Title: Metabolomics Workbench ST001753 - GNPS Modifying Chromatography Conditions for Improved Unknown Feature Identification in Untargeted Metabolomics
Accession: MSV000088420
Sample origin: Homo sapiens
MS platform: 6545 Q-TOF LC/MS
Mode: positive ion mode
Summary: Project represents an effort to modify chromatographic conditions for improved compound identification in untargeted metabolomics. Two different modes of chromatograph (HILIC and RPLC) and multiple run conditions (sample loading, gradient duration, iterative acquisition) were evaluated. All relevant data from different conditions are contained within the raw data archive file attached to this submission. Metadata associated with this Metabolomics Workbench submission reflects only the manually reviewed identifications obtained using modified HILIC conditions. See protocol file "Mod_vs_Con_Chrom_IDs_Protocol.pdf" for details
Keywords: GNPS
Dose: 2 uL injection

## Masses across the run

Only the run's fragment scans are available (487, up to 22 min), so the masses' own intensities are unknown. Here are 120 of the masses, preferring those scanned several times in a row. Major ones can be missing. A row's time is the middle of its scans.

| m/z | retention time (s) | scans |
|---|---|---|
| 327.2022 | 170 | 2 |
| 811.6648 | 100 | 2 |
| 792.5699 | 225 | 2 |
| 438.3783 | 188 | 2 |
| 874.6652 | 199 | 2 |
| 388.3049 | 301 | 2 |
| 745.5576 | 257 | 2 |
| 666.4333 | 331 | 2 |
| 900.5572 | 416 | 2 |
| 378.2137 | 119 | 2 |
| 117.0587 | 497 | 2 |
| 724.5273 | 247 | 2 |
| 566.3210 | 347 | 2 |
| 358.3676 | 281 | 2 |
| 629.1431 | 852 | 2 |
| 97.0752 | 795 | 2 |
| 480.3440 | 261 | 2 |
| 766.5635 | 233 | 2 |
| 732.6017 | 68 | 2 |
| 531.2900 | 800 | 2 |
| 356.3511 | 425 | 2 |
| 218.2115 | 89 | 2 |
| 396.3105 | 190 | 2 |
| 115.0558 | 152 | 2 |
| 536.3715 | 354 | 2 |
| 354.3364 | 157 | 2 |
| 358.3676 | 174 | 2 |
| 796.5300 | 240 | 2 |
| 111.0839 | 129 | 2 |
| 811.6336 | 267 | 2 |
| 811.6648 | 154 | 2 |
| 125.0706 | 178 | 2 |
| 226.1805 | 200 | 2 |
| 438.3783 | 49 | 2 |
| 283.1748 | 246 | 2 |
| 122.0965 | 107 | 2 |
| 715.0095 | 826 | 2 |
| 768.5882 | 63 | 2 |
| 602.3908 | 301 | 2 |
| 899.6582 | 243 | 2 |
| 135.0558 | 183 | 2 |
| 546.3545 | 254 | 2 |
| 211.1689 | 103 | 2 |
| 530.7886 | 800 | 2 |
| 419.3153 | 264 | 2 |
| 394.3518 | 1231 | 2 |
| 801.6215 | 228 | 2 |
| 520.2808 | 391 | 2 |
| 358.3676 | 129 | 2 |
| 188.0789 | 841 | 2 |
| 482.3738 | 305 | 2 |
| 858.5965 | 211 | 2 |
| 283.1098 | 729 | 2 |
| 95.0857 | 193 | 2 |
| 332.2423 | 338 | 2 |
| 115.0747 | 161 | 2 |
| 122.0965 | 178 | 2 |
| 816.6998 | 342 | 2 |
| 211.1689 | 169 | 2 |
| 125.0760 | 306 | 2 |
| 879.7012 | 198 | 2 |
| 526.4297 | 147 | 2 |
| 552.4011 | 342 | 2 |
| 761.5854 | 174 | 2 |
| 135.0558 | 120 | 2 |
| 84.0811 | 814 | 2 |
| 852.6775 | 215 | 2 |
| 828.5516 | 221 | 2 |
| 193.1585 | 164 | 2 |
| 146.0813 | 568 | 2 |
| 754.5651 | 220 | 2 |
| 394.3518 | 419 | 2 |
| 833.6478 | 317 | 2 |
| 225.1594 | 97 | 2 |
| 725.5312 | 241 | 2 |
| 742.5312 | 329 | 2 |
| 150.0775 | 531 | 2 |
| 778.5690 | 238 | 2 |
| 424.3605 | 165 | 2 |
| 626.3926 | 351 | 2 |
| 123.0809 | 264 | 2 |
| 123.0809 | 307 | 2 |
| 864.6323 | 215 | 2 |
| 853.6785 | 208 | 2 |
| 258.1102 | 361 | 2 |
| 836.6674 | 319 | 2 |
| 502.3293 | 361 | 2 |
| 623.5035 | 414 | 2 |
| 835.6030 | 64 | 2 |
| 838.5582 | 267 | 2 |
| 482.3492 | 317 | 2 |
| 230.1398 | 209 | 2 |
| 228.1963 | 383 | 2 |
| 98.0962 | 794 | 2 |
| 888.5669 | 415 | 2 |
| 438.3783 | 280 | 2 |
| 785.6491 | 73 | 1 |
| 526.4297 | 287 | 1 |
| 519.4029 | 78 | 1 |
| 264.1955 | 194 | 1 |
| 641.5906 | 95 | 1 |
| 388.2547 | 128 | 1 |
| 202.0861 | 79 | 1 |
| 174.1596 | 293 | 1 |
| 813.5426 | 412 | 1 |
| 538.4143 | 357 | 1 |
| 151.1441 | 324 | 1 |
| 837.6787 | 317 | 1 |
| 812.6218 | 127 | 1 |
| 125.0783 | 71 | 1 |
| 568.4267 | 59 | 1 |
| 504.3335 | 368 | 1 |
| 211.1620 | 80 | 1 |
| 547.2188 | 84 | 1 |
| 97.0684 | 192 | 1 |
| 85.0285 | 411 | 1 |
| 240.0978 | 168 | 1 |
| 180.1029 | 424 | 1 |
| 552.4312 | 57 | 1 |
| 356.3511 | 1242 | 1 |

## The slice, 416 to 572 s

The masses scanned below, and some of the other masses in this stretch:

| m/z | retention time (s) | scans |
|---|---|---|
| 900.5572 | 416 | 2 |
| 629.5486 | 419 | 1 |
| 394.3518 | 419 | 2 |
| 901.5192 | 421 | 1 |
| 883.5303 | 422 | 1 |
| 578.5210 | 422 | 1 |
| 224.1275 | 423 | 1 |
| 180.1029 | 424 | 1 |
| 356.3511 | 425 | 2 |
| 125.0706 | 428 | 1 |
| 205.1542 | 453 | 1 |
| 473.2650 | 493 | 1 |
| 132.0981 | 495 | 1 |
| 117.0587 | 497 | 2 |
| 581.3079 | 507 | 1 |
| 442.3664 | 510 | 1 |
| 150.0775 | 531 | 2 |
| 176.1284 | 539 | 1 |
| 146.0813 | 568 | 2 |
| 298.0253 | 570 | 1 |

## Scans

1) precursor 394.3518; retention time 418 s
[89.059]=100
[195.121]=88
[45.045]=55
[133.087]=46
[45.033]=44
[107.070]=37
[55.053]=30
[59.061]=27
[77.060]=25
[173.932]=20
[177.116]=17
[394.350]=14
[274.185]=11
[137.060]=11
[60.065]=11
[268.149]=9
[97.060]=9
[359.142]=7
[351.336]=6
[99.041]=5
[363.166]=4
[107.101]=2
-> Best ion formula, uncertain: C21H48NO5+. This spectrum alone may not be enough to confirm it.
Peak assignments:
45.033 C2H5O+
55.053 C4H7+
77.060 C3H9O2+
107.070 C4H11O3+
195.121 C8H19O5+ (loss of C13H29N)
394.350 C21H48NO5+ (precursor)

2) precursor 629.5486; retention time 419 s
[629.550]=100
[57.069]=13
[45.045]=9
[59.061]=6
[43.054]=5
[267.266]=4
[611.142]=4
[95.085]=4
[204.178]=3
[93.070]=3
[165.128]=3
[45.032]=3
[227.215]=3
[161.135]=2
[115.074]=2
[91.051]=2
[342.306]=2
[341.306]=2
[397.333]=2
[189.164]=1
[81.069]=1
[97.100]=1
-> Low-mass fragments fit 165.128 C11H17O+, 97.100 C7H13+, 95.085 C7H11+, 93.070 C7H9+, 59.061 C2H7N2+, 57.069 C4H9+, 45.032 C2H5O+, 43.054 C3H7+. Formula candidates: C36H73N2O6+ 0.15. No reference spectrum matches.

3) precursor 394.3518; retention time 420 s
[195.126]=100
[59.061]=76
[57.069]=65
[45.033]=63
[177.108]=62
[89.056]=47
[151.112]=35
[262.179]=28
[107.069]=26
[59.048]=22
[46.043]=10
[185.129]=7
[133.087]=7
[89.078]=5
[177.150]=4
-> Best ion formula, uncertain: C21H48NO5+.

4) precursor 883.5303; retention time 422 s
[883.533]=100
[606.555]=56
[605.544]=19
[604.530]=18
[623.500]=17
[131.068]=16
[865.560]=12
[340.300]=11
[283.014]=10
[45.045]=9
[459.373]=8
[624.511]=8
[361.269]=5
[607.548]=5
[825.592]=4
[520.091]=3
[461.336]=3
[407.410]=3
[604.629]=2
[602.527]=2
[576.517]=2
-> C45H81NaO13P+; most likely C45H81O13P as [M+Na]+. No structure assigned.
Peak assignments:
361.269 C21H38NaO3+
883.533 C45H81NaO13P+ (precursor)

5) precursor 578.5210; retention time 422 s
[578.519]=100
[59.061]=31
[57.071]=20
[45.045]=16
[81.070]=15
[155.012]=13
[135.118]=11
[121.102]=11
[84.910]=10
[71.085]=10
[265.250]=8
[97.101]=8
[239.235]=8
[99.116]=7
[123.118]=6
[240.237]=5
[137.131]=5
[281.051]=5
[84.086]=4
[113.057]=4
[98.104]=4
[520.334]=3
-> Low-mass fragments fit 121.102 C9H13+, 99.116 C7H15+, 97.101 C7H13+, 81.070 C6H9+, 71.085 C5H11+, 59.061 C2H7N2+, 57.071 C4H9+. Formula: undetermined. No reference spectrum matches.

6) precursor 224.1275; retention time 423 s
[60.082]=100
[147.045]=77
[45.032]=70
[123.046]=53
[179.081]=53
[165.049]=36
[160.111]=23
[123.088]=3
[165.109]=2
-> Ion formula C12H18NO3+; adduct and structure open.

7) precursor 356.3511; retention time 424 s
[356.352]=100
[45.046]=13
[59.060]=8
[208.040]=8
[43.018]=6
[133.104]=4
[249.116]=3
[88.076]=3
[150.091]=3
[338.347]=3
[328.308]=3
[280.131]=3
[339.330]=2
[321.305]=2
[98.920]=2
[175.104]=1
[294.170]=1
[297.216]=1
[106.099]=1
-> Low-mass fragments fit 88.076 C4H10NO+, 59.060 C2H7N2+, 43.018 C2H3O+. Formula: undetermined. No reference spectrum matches.

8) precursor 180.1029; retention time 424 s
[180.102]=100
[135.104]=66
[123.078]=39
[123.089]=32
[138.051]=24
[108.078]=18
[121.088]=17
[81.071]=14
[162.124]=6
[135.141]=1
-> Best ion formula, uncertain: C10H14NO2+.

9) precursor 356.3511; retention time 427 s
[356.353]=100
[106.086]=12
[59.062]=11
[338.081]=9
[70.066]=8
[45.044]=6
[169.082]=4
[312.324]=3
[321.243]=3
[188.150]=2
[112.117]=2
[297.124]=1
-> Low-mass fragments fit 106.086 C4H12NO2+, 70.066 C4H8N+. Possible markers: 70.066 (proline immonium). Formula: undetermined. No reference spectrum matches.

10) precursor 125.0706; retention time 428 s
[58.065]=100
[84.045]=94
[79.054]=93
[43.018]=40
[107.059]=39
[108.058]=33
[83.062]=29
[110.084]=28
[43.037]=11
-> Best ion formula, uncertain: C6H9N2O+.

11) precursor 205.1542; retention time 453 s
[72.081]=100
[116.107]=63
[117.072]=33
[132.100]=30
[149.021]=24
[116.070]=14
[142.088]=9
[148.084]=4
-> C9H21N2O3+; most likely C9H20N2O3 as [M+H]+. No structure assigned.
Peak assignments:
72.081 C4H10N+ (loss of C5H11NO3)
116.070 C5H10NO2+ (loss of C4H11NO)
116.107 C6H14NO+ (loss of C3H7NO2)

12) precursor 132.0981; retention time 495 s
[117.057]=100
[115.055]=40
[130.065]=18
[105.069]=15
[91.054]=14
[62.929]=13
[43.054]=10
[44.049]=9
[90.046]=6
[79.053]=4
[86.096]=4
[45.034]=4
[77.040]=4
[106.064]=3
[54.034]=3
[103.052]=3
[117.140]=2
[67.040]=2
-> Formula: undetermined. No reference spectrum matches.

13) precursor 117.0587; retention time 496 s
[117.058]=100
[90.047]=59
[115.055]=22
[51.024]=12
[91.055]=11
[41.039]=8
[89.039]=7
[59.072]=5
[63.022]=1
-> Mass differences fit HCN to 90.047. Low-mass fragments fit 89.039 C7H5+, 51.024 C4H3+. Formula: undetermined. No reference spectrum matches.

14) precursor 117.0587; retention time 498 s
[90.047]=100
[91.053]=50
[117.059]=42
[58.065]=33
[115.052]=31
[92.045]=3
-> Mass differences fit HCN to 90.047. Low-mass fragments fit 58.065 C3H8N+. Formula: undetermined. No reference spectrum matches.

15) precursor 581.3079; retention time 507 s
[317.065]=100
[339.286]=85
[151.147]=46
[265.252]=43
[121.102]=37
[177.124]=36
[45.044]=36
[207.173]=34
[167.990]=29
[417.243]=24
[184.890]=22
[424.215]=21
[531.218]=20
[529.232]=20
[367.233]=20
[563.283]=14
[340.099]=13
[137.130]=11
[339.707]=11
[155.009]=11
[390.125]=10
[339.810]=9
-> Best ion formula, uncertain: C27H50O11P+.

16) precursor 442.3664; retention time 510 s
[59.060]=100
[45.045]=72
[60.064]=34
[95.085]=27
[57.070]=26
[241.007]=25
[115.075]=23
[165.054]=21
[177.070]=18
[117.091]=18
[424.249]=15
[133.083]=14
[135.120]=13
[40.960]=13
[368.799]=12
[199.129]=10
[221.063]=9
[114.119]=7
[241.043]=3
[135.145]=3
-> Low-mass fragments fit 95.085 C7H11+, 59.060 C2H7N2+, 57.070 C4H9+. Formula: undetermined. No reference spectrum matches.

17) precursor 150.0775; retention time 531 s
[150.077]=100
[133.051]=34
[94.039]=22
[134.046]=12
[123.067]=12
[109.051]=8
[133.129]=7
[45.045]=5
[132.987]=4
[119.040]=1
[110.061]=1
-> C6H8N5+; most likely C6H7N5 as [M+H]+. No structure assigned. Class: Imidazopyrimidines.
Structure candidates for C6H7N5 [M+H]+, most likely first:
3-methyladenine, Cn1cnc(N)c2ncnc1-2 0.33
CNc1ncnc2nc[nH]c12 0.18
7-Methyladenine, Cn1cnc2ncnc(N)c21 0.04
6-amino-9-methyl-9H-purin-9-ium, CN1C=Nc2c(N)ncnc21 0.03
not listed 0.42
Peak assignments:
94.039 C4H4N3+ (loss of C2H4N2)
109.051 C4H5N4+ (loss of C2H3N)
123.067 C5H7N4+ (loss of HCN)
133.051 C6H5N4+ (loss of NH3)
134.046 C5H4N5+ (loss of CH4)
150.077 C6H8N5+ (precursor)

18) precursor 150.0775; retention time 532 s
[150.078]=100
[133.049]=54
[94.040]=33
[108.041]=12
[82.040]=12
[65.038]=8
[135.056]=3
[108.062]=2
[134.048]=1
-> Ion formula C6H8N5+; adduct and structure open. This scan alone may not settle the call.

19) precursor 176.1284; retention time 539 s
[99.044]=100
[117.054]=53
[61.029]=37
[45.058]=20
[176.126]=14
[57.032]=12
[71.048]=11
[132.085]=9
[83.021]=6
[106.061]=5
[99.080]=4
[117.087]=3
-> Ion formula C8H18NO3+; adduct and structure open.
Structure candidates, most likely first:
(4-carboxy-2-hydroxybutyl)-trimethylazanium, C[N+](C)(C)CC(O)CCC(=O)[O-] as [M+H]+ 0.16
(4-carboxy-3-hydroxybutyl)-trimethylazanium, C[N+](C)(C)CCC(O)CC(=O)O as [M]+ 0.03
not listed 0.81
Peak assignments:
57.032 C3H5O+ (loss of C5H13NO2)
61.029 C2H5O2+ (loss of C6H13NO)
71.048 C4H7O+ (loss of C4H11NO2)
99.044 C5H7O2+
117.054 C5H9O3+ (loss of C3H9N)
176.126 C8H18NO3+ (precursor)

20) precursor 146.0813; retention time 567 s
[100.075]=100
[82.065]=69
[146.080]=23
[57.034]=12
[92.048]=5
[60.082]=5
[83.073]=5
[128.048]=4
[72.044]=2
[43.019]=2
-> C6H12NO3+; most likely C6H11NO3 as [M+H]+. No structure assigned. Class: Carboxylic acids and derivatives.
Structure candidates for C6H11NO3 [M+H]+, most likely first:
CN1CC(O)CC1C(=O)O 0.30
O=C(O)C1CCC(O)CN1 0.09
not listed 0.61
Peak assignments:
57.034 C3H5O+ (loss of C3H7NO2)
60.082 C3H10N+ (loss of C3H2O3)
82.065 C5H8N+ (loss of CH2O2 + H2O)
100.075 C5H10NO+ (loss of CH2O2)
146.080 C6H12NO3+ (precursor)

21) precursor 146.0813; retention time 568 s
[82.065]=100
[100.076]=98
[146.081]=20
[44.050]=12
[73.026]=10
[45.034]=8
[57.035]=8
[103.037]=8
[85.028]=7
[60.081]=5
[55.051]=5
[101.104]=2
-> C6H12NO3+; most likely C6H11NO3 as [M+H]+. No structure assigned. Class: Carboxylic acids and derivatives.
Structure candidates for C6H11NO3 [M+H]+, most likely first:
CN1CC(O)CC1C(=O)O 0.30
O=C(O)C1CCC(O)CN1 0.09
not listed 0.61
Peak assignments:
44.050 C2H6N+ (loss of C4H6O3)
45.034 C2H5O+ (loss of C4H7NO2)
57.035 C3H5O+ (loss of C3H7NO2)
60.081 C3H10N+ (loss of C3H2O3)
82.065 C5H8N+ (loss of CH2O2 + H2O)
85.028 C4H5O2+ (loss of C2H7NO)
100.076 C5H10NO+ (loss of CH2O2)
146.081 C6H12NO3+ (precursor)

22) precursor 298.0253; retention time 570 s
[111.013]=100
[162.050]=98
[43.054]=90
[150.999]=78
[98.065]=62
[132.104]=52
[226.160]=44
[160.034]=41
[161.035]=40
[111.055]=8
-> Low-mass fragments fit 111.055 C5H7N2O+, 43.054 C3H7+. Formula: undetermined. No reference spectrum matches.

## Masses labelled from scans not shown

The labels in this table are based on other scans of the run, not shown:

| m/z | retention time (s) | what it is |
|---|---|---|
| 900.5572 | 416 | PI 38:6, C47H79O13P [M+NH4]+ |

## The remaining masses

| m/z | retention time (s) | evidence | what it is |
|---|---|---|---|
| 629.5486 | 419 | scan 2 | unassigned |
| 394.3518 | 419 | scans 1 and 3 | tentatively C21H48NO5+ |
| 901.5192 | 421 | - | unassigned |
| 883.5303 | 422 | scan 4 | probably C45H81O13P [M+Na]+ |
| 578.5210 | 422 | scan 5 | unassigned |
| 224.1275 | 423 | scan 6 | probably C12H18NO3+ |
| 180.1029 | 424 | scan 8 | tentatively C10H14NO2+ |
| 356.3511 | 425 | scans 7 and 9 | unassigned |
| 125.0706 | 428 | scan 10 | tentatively C6H9N2O+ |
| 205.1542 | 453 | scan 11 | probably C9H20N2O3 [M+H]+ |
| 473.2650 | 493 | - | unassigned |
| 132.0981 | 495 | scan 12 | unassigned |
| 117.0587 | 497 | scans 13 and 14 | unassigned |
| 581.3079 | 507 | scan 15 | tentatively C27H50O11P+ |
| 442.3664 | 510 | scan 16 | unassigned |
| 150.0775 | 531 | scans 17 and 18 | probably C6H7N5 [M+H]+ |
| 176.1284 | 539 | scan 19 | C8H18NO3+ |
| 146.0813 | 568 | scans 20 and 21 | probably C6H11NO3 [M+H]+ |
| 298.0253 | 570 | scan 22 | unassigned |